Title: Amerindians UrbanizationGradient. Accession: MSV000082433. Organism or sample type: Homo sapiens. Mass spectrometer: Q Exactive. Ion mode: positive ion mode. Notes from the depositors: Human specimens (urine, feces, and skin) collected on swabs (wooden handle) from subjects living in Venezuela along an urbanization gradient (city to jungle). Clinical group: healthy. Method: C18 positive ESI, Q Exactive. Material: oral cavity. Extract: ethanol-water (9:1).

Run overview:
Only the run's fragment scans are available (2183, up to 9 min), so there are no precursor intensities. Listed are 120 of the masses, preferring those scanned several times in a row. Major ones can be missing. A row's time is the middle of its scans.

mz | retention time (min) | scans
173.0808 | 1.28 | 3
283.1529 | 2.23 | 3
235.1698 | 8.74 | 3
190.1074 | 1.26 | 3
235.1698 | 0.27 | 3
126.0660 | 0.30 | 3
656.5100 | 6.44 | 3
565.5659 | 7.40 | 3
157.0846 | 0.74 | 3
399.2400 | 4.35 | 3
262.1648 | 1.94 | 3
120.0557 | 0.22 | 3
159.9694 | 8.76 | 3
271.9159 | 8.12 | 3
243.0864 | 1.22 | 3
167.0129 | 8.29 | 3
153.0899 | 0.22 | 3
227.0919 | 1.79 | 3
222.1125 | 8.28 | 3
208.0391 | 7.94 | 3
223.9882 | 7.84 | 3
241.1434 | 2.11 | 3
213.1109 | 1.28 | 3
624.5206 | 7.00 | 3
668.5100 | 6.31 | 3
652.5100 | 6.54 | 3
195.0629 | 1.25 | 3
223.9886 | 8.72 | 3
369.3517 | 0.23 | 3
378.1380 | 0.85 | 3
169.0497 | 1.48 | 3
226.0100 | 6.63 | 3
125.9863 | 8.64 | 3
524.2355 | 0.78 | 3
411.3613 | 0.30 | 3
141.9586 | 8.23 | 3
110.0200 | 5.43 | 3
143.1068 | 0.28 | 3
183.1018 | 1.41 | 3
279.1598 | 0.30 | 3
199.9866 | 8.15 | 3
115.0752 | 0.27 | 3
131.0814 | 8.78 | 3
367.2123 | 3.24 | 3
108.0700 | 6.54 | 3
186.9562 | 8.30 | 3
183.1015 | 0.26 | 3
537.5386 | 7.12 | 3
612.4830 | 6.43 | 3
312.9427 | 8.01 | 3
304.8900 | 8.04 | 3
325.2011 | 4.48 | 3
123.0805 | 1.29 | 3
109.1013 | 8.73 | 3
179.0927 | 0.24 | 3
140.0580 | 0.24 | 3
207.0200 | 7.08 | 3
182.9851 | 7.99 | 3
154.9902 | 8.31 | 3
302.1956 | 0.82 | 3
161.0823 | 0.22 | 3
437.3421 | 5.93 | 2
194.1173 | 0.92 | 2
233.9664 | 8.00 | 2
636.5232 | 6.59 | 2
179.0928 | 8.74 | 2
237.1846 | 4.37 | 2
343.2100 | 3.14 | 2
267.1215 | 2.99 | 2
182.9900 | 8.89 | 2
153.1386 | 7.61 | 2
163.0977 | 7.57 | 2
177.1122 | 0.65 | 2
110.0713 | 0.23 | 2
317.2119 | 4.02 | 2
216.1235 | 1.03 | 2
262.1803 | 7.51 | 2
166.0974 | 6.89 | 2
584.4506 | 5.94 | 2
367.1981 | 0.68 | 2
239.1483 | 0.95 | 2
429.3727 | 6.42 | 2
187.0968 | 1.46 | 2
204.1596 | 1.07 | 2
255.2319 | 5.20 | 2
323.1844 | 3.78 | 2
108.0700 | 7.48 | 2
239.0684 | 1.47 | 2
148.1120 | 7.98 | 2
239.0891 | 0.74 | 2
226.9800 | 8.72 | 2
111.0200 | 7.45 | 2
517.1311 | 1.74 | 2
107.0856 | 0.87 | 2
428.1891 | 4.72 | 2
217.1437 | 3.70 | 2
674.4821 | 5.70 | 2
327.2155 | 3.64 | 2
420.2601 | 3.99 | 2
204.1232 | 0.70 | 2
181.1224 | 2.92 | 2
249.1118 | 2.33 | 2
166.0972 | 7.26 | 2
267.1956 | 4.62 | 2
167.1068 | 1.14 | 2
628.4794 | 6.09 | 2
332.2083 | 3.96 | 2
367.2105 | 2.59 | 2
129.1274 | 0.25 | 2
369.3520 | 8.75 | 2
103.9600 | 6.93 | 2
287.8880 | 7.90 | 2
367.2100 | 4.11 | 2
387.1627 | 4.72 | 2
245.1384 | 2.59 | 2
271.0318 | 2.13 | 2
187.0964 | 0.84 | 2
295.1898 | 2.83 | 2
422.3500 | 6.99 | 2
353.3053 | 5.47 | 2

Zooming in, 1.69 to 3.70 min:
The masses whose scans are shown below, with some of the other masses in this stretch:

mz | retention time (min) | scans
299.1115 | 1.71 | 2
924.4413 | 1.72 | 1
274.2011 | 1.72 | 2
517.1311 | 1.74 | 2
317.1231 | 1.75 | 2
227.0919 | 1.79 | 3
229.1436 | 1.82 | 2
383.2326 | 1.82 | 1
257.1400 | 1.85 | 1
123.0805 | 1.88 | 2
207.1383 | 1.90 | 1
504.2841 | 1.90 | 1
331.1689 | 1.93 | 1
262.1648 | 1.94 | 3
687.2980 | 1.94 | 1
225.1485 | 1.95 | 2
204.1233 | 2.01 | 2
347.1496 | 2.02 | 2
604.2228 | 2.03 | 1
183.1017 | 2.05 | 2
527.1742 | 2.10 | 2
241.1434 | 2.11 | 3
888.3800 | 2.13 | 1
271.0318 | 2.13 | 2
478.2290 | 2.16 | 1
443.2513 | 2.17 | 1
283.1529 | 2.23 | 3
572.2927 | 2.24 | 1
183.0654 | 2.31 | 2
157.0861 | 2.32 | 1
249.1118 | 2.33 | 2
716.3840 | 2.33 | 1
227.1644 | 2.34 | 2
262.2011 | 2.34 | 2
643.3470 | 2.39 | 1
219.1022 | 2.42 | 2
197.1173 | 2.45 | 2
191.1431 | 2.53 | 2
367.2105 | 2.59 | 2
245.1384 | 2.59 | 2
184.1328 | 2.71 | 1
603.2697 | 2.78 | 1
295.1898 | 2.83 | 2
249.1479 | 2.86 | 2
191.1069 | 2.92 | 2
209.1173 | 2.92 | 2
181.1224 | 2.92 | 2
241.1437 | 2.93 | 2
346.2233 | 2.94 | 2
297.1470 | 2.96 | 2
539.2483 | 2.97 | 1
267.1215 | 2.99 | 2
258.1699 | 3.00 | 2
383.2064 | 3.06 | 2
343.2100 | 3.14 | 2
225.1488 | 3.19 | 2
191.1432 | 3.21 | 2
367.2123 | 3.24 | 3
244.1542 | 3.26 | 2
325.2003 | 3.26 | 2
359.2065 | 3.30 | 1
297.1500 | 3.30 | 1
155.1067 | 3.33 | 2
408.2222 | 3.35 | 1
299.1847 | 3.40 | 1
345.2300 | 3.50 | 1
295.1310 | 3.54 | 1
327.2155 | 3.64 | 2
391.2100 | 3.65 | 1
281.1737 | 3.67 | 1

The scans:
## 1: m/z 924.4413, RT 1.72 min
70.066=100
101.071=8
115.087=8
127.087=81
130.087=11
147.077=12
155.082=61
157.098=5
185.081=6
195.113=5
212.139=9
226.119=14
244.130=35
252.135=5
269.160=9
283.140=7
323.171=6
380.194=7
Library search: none. No formula scored well. Low-mass fragments fit 147.077 C5H11N2O3+, 115.087 C5H11N2O+, 101.071 C4H9N2O+, 70.066 C4H8N+. Commonly read as 70.066 (proline immonium), though other structures fit.

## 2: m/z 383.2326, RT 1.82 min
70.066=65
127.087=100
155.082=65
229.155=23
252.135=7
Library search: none. Tentative formulas, best first: C23H31N2O3+, score 0.80. Top candidate: [M+H]+ of C23H30N2O3. Assuming C23H31N2O3+: assigned product ions: 229.155 C11H21N2O3+, 155.082 C7H11N2O2+, 127.087 C6H11N2O+, 70.066 C4H8N+.

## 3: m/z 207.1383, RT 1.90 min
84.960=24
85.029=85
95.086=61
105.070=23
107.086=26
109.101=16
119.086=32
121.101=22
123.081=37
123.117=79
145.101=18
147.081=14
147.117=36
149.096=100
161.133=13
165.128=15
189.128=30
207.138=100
Composition C13H19O2+; not identified further.
Fragment ions:
  207.138: C13H19O2+ precursor
  189.128: C13H17O+ (H2O lost)
  165.128: C11H17O+ (C2H2O lost)
  161.133: C12H17+ (CH2O2 lost)
  149.096: C10H13O+ (C3H6O lost)
  147.117: C11H15+ (C2H4O2 lost)
  147.081: C10H11O+ (C3H8O lost)
  145.101: C11H13+ (C2H6O2 lost)
  123.117: C9H15+ (C4H4O2 lost)
  119.086: C9H11+ (C4H8O2 lost)
  109.101: C8H13+ (C5H6O2 lost)
  107.086: C8H11+ (C5H8O2 lost)
  105.070: C8H9+ (C5H10O2 lost)
  95.086: C7H11+ (C6H8O2 lost)
  85.029: C4H5O2+ (C9H14 lost)

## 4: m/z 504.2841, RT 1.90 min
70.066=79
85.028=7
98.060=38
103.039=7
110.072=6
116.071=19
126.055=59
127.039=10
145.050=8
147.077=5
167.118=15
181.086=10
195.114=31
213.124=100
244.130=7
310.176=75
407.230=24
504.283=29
Tentatively O=C(O)C1CCCN1C(=O)C1CCCN1C(=O)C1CCCN1C(=O)C1CCCN1C(=O)C1CCCN1 or a related isomer (C25H37N5O6, [M+H]+).
Fragment ions:
  504.283: C25H38N5O6+ precursor
  407.230: C20H31N4O5+ (C5H7NO lost)
  310.176: C15H24N3O4+ (C10H14N2O2 lost)
  244.130: C10H18N3O4+
  213.124: C10H17N2O3+
  195.114: C10H15N2O2+
  181.086: C10H13O3+
  167.118: C9H15N2O+
  147.077: C5H11N2O3+
  145.050: C6H9O4+
  127.039: C6H7O3+
  126.055: C6H8NO2+
  116.071: C5H10NO2+
  110.072: C5H8N3+
  103.039: C4H7O3+
  98.060: C5H8NO+
  85.028: C4H5O2+
  70.066: C4H8N+
Candidates for C25H37N5O6 [M+H]+, with the chance of each:
  45% O=C(O)C1CCCN1C(=O)C1CCCN1C(=O)C1CCCN1C(=O)C1CCCN1C(=O)C1CCCN1
  55% not listed

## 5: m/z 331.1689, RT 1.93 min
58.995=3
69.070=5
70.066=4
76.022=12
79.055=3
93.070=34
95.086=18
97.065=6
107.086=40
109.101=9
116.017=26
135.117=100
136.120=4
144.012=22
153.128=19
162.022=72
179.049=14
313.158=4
Composition C15H27N2O4S+; not identified further. Likely class: Carboxylic acids and derivatives.
Fragment ions:
  162.022: C5H8NO3S+ (C10H19NO lost)
  153.128: C10H17O+ (C5H10N2O3S lost)
  144.012: C5H6NO2S+ (C10H21NO2 lost)
  135.117: C10H15+ (C5H12N2O4S lost)
  116.017: C4H6NOS+
  109.101: C8H13+
  107.086: C8H11+
  97.065: C6H9O+
  95.086: C7H11+
  93.070: C7H9+
  76.022: C2H6NS+
  69.070: C5H9+

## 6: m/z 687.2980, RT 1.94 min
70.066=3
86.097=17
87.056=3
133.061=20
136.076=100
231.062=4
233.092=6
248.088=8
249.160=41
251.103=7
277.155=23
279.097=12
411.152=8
Ion C32H43N6O11+, likely [M+H]+ of C32H42N6O11; structure open.
Fragment ions:
  411.152: C17H23N4O8+
  279.097: C13H15N2O5+
  277.155: C15H21N2O3+
  251.103: C12H15N2O4+
  249.160: C14H21N2O2+
  248.088: C8H14N3O6+
  233.092: C12H13N2O3+
  136.076: C8H10NO+
  133.061: C4H9N2O3+
  86.097: C5H12N+

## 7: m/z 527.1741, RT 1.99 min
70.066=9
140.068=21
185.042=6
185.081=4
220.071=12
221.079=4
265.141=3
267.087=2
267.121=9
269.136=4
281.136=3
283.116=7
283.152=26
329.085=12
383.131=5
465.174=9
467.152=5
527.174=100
Precursor ion composition C24H22F3N8O3+; no structure assigned.
Fragment ions:
  527.174: C24H22F3N8O3+ precursor
  467.152: C22H19F2N7O3+•
  220.071: C10H10N3O3+
  70.066: C4H8N+

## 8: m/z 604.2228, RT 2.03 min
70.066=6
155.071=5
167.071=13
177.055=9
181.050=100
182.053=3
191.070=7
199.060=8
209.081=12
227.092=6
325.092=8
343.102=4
Ion C26H38NO15+, likely [M+NH4]+ of C26H34O15; structure open. Likely class: Tannins.
Fragment ions:
  343.102: C15H19O9+
  325.092: C15H17O8+
  227.092: C11H15O5+
  209.081: C11H13O4+
  199.060: C9H11O5+
  191.070: C11H11O3+
  181.050: C9H9O4+
  177.055: C10H9O3+
  167.071: C9H11O3+
  155.071: C8H11O3+
Candidates for C26H34O15 [M+NH4]+, with the chance of each:
  45% COc1cc(C(=O)OCC2OC(OC(CO)C(O)c3cc(OC)c(O)c(OC)c3)C(O)C(O)C2O)cc(OC)c1O
  10% COc1cc(C(=O)OCC2OC(Oc3c(OC)cc(C(O)C(O)CO)cc3OC)C(O)C(O)C2O)cc(OC)c1O (in silico)
  45% not listed

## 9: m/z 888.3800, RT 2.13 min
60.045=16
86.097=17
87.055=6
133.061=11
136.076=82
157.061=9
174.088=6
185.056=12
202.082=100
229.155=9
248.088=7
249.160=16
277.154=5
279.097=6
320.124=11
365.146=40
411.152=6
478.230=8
Ion C39H54N9O15+, likely [M+H]+ of C39H53N9O15; structure open. Likely class: Peptidomimetics.
Fragment ions:
  279.097: C13H15N2O5+
  277.154: C15H21N2O3+
  249.160: C14H21N2O2+
  229.155: C11H21N2O3+
  202.082: C7H12N3O4+
  185.056: C7H9N2O4+
  174.088: C6H12N3O3+
  157.061: C6H9N2O3+
  136.076: C8H10NO+
  133.061: C4H9N2O3+
  87.055: C3H7N2O+
  86.097: C5H12N+
  60.045: C2H6NO+

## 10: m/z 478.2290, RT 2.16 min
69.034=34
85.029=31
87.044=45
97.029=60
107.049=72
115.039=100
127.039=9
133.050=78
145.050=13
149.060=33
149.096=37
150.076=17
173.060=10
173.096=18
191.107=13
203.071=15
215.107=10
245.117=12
Composition C21H36NO11+; not identified further. Likely class: Fatty Acyls.
Fragment ions:
  245.117: C15H17O3+
  215.107: C14H15O2+
  203.071: C12H11O3+
  191.107: C12H15O2+
  173.096: C12H13O+
  173.060: C11H9O2+
  150.076: C5H12NO4+
  149.096: C10H13O+
  149.060: C9H9O2+
  145.050: C6H9O4+
  133.050: C5H9O4+
  127.039: C6H7O3+
  115.039: C5H7O3+
  107.049: C7H7O+
  97.029: C5H5O2+
  87.044: C4H7O2+
  85.029: C4H5O2+
  69.034: C4H5O+

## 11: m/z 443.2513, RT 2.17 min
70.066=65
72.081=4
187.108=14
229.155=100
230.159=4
Ion C20H35N4O7+, likely [M+H]+ of C20H34N4O7; structure open.
Fragment ions:
  229.155: C11H21N2O3+
  187.108: C8H15N2O3+
  72.081: C4H10N+
  70.066: C4H8N+
Candidates for C20H34N4O7 [M+H]+, with the chance of each:
  7% CC(C)CC(NC(=O)C1CCCN1C(=O)C(NC(=O)C(N)CC(=O)O)C(C)C)C(=O)O (in silico)
  4% CCC(C)C(NC(=O)C1CCCN1C(=O)C(NC(=O)C(N)CC(=O)O)C(C)C)C(=O)O (in silico)
  89% not listed

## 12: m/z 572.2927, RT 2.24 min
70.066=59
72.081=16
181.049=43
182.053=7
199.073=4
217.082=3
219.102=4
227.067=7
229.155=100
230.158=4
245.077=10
Composition C25H42N5O10+; not identified further. Likely class: Carboxylic acids and derivatives.
Fragment ions:
  245.077: C9H13N2O6+
  229.155: C11H21N2O3+
  227.067: C9H11N2O5+
  181.049: C9H9O4+
  72.081: C4H10N+
  70.066: C4H8N+

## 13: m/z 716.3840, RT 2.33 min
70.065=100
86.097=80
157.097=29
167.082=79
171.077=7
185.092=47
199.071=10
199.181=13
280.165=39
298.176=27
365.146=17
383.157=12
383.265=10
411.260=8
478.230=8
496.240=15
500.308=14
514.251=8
Ion C31H54N7O12+, likely [M+H]+ of C31H53N7O12; structure open.
Fragment ions:
  514.251: C22H36N5O9+
  298.176: C14H24N3O4+
  280.165: C14H22N3O3+
  199.181: C11H23N2O+
  199.071: C8H11N2O4+
  185.092: C8H13N2O3+
  171.077: C7H11N2O3+
  167.082: C8H11N2O2+
  157.097: C7H13N2O2+
  86.097: C5H12N+
  70.065: C4H8N+

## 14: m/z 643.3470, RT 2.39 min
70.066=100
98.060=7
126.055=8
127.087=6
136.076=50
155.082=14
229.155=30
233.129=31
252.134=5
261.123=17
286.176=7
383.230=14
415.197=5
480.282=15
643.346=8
Ion C32H47N6O8+, likely [M+H]+ of C32H46N6O8; structure open. Likely class: Polypeptides.
Fragment ions:
  643.346: C32H47N6O8+ precursor
  480.282: C23H38N5O6+ (C9H9NO2 lost)
  415.197: C21H27N4O5+
  383.230: C18H31N4O5+
  286.176: C13H24N3O4+
  261.123: C14H17N2O3+
  252.134: C12H18N3O3+
  233.129: C13H17N2O2+
  229.155: C11H21N2O3+
  155.082: C7H11N2O2+
  136.076: C8H10NO+
  127.087: C6H11N2O+
  126.055: C6H8NO2+
  98.060: C5H8NO+
  70.066: C4H8N+
Candidates for C32H46N6O8 [M+H]+, with the chance of each:
  9% CCC(C)C(NC(=O)C1CCCN1C(=O)CNC(=O)C1CCCN1C(=O)C1CCCN1C(=O)C(N)Cc1ccc(O)cc1)C(=O)O (in silico)
  7% CC(C)CC(NC(=O)C1CCCN1C(=O)CNC(=O)C1CCCN1C(=O)C1CCCN1C(=O)C(N)Cc1ccc(O)cc1)C(=O)O (in silico)
  84% not listed

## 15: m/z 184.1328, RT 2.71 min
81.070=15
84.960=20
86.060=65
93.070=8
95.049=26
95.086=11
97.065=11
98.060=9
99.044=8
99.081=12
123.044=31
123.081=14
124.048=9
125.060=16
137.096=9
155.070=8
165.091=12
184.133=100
Ion C10H18NO2+, likely [M+H]+ of C10H17NO2; structure open.
Fragment ions:
  184.133: C10H18NO2+ precursor
  137.096: C9H13O+ (CH5NO lost)
  125.060: C7H9O2+ (C3H9N lost)
  99.081: C6H11O+ (C4H7NO lost)
  99.044: C5H7O2+ (C5H11N lost)
  98.060: C5H8NO+ (C5H10O lost)
  97.065: C6H9O+ (C4H9NO lost)
  95.086: C7H11+ (C3H7NO2 lost)
  95.049: C6H7O+ (C4H11NO lost)
  93.070: C7H9+ (C3H9NO2 lost)
  86.060: C4H8NO+ (C6H10O lost)
  81.070: C6H9+ (C4H9NO2 lost)

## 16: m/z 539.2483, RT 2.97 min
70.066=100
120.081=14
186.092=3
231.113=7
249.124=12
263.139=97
Composition C28H35N4O7+; not identified further. Likely class: Polypeptides.
Fragment ions:
  263.139: C14H19N2O3+
  249.124: C13H17N2O3+
  231.113: C13H15N2O2+
  120.081: C8H10N+
  70.066: C4H8N+

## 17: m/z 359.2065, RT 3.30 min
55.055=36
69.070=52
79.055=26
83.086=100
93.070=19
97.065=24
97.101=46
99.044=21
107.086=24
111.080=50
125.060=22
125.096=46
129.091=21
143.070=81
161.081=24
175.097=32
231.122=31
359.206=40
Best ion formula, uncertain: C18H31O7+.
Fragment ions:
  359.206: C18H31O7+ precursor
  231.122: C11H19O5+ (C7H12O2 lost)
  175.097: C8H15O4+ (C10H16O3 lost)
  161.081: C7H13O4+ (C11H18O3 lost)
  143.070: C7H11O3+
  129.091: C7H13O2+
  125.060: C7H9O2+
  111.080: C7H11O+
  107.086: C8H11+
  99.044: C5H7O2+
  97.101: C7H13+
  97.065: C6H9O+
  93.070: C7H9+
  83.086: C6H11+
  79.055: C6H7+
  69.070: C5H9+
  55.055: C4H7+

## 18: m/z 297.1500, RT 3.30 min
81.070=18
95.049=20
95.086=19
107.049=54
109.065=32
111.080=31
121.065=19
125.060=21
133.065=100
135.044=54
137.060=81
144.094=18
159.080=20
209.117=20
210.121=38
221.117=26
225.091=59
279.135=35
Best ion formula, uncertain: C19H21O3+. A better scan would help confirm this.
Fragment ions:
  225.091: C15H13O2+ (C4H8O lost)
  221.117: C13H17O3+ (C6H4 lost)
  209.117: C12H17O3+ (C7H4 lost)
  159.080: C11H11O+ (C8H10O2 lost)
  144.094: C11H12+•
  137.060: C8H9O2+ (C11H12O lost)
  135.044: C8H7O2+ (C11H14O lost)
  133.065: C9H9O+ (C10H12O2 lost)
  125.060: C7H9O2+ (C12H12O lost)
  121.065: C8H9O+ (C11H12O2 lost)
  111.080: C7H11O+ (C12H10O2 lost)
  109.065: C7H9O+ (C12H12O2 lost)
  107.049: C7H7O+ (C12H14O2 lost)
  95.086: C7H11+
  95.049: C6H7O+
  81.070: C6H9+

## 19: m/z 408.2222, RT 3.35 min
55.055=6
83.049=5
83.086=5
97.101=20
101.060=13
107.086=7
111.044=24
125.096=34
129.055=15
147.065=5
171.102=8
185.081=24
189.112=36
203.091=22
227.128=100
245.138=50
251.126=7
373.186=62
Best ion formula, uncertain: C18H34NO9+.
Fragment ions:
  373.186: C18H29O8+ (H2O + NH3 lost)
  245.138: C12H21O5+ (C6H13NO4 lost)
  227.128: C12H19O4+ (C6H15NO5 lost)
  203.091: C9H15O5+
  189.112: C9H17O4+
  185.081: C9H13O4+
  171.102: C9H15O3+
  147.065: C6H11O4+
  129.055: C6H9O3+
  111.044: C6H7O2+
  107.086: C8H11+
  101.060: C5H9O2+
  97.101: C7H13+
  83.086: C6H11+
  83.049: C5H7O+
  55.055: C4H7+

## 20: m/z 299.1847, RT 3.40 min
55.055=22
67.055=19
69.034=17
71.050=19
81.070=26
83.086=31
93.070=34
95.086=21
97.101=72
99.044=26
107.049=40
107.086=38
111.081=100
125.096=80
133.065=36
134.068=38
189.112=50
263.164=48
Composition C16H27O5+; not identified further.
Fragment ions:
  263.164: C16H23O3+ (2 H2O lost)
  189.112: C9H17O4+ (C7H10O lost)
  133.065: C9H9O+
  111.081: C7H11O+ (C9H16O4 lost)
  107.086: C8H11+ (C8H16O5 lost)
  107.049: C7H7O+ (C9H20O4 lost)
  99.044: C5H7O2+
  97.101: C7H13+
  95.086: C7H11+
  93.070: C7H9+
  83.086: C6H11+
  81.070: C6H9+
  71.050: C4H7O+
  69.034: C4H5O+
  67.055: C5H7+
  55.055: C4H7+

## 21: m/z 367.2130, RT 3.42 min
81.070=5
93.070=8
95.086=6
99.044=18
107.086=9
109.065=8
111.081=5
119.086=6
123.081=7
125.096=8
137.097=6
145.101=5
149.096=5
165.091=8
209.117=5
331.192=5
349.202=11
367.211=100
Ion C20H31O6+, likely [M+H]+ of C20H30O6; structure open.
Fragment ions:
  367.211: C20H31O6+ precursor
  349.202: C20H29O5+ (H2O lost)
  331.192: C20H27O4+ (2 H2O lost)
  209.117: C12H17O3+ (C8H14O3 lost)
  165.091: C10H13O2+
  149.096: C10H13O+
  145.101: C11H13+
  137.097: C9H13O+
  119.086: C9H11+
  111.081: C7H11O+
  109.065: C7H9O+
  107.086: C8H11+
  99.044: C5H7O2+
  95.086: C7H11+
  93.070: C7H9+
  81.070: C6H9+

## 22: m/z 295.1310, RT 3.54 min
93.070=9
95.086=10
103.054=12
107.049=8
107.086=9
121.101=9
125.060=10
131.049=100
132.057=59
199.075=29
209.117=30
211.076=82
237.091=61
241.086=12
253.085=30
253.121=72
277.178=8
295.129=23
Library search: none. No formula scored well. Precursor loses C2H2O to 253.121, C3H6 to 253.085. Low-mass fragments fit 107.086 C8H11+, 103.054 C8H7+, 95.086 C7H11+, 93.070 C7H9+.

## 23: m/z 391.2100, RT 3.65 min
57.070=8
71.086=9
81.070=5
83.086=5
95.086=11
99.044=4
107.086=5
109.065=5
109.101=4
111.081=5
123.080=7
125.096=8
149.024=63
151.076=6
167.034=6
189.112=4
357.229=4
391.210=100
Best ion formula, uncertain: C20H32NaO6+.
Fragment ions:
  391.210: C20H32NaO6+ precursor
  189.112: C9H17O4+
  167.034: C8H7O4+
  151.076: C9H11O2+
  149.024: C8H5O3+
  111.081: C7H11O+
  109.101: C8H13+
  109.065: C7H9O+
  107.086: C8H11+
  99.044: C5H7O2+
  95.086: C7H11+
  83.086: C6H11+
  81.070: C6H9+
  71.086: C5H11+
  57.070: C4H9+

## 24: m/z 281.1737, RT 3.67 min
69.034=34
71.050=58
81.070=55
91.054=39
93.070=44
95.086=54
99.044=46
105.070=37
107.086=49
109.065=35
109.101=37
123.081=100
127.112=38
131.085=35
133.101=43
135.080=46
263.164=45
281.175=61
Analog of Jasmonic acid (CCC=CCC1C(=O)CCC1CC(=O)O); mass difference +70.0419, +C4H6O. Formula C16H24O4, [M+H]+. The link is tentative.
Fragment ions:
  281.175: C16H25O4+ precursor
  135.080: C9H11O+ (C7H14O3 lost)
  131.085: C10H11+ (C6H14O4 lost)
  127.112: C8H15O+ (C8H10O3 lost)
  109.101: C8H13+ (C8H12O4 lost)
  109.065: C7H9O+ (C9H16O3 lost)
  107.086: C8H11+ (C8H14O4 lost)
  105.070: C8H9+ (C8H16O4 lost)
  99.044: C5H7O2+ (C11H18O2 lost)
  95.086: C7H11+ (C9H14O4 lost)
  93.070: C7H9+ (C9H16O4 lost)
  91.054: C7H7+ (C9H18O4 lost)
  81.070: C6H9+
  71.050: C4H7O+
  69.034: C4H5O+

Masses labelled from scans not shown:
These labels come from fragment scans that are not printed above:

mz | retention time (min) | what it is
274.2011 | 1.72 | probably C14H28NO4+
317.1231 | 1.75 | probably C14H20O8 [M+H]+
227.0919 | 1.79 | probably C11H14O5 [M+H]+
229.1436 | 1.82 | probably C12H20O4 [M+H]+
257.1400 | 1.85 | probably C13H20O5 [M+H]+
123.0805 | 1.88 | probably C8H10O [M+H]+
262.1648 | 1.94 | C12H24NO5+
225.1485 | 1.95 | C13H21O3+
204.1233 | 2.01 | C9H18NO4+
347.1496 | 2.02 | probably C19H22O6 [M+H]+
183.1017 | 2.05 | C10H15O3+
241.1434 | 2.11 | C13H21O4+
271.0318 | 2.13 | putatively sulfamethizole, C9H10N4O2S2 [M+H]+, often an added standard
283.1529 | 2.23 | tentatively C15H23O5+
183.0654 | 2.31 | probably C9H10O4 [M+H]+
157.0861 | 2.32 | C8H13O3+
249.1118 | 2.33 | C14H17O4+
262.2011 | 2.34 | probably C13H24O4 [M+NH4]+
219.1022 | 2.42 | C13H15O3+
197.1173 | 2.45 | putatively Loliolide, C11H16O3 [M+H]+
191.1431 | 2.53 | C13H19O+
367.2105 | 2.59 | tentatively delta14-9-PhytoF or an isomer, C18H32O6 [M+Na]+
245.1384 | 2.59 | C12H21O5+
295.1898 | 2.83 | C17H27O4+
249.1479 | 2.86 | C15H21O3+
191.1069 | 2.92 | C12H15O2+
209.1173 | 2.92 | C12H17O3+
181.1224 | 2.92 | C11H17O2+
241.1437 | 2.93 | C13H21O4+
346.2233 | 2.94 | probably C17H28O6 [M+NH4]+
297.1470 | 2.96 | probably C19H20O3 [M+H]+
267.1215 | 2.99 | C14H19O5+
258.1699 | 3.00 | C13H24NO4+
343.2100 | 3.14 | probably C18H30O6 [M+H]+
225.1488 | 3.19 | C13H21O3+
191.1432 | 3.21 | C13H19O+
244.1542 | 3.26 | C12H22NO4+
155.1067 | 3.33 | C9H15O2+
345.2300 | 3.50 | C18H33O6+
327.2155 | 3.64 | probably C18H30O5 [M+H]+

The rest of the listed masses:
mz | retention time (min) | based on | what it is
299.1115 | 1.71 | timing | probably [M+H-H2O]+ of the molecule that gives 317.1231 (C14H20O8)
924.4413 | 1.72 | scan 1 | no label
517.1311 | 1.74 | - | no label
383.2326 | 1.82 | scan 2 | no label
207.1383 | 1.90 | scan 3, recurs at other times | C13H19O2+ (perhaps background, or a peak's tail)
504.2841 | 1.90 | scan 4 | tentatively O=C(O)C1CCCN1C(=O)C1CCCN1C(=O)C1CCCN1C(=O)C1CCCN1C(=O)C1CCCN1 or an isomer, C25H37N5O6 [M+H]+
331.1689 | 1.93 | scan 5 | C15H27N2O4S+
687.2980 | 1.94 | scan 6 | probably C32H42N6O11 [M+H]+
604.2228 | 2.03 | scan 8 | probably C26H34O15 [M+NH4]+
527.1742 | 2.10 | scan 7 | C24H22F3N8O3+
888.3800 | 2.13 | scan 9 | probably C39H53N9O15 [M+H]+
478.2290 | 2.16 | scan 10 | C21H36NO11+
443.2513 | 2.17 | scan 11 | probably C20H34N4O7 [M+H]+
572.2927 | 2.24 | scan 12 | C25H42N5O10+
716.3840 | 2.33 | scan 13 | probably C31H53N7O12 [M+H]+
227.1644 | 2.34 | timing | probably [M+H-H2O]+ of the molecule that gives 262.2011 (C13H24O4)
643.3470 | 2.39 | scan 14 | probably C32H46N6O8 [M+H]+
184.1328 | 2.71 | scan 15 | probably C10H17NO2 [M+H]+
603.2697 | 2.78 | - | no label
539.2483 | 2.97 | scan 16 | C28H35N4O7+
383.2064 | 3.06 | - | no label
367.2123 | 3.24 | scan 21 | probably C20H30O6 [M+H]+
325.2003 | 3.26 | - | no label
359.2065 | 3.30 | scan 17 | tentatively C18H31O7+
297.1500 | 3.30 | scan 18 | tentatively C19H21O3+
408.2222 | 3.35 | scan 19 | tentatively C18H34NO9+
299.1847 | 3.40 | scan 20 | C16H27O5+
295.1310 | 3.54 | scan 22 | no label
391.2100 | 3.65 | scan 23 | tentatively C20H32NaO6+
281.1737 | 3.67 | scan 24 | probably C16H24O4 [M+H]+

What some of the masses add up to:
- At 1.75 min, 2 masses probably come from one molecule, C14H20O8: 317.1231 [M+H]+ and 299.1115 [M+H-H2O]+.
- At 2.34 min, 2 masses probably come from one molecule, C13H24O4: 262.2011 [M+NH4]+ and 227.1644 [M+H-H2O]+.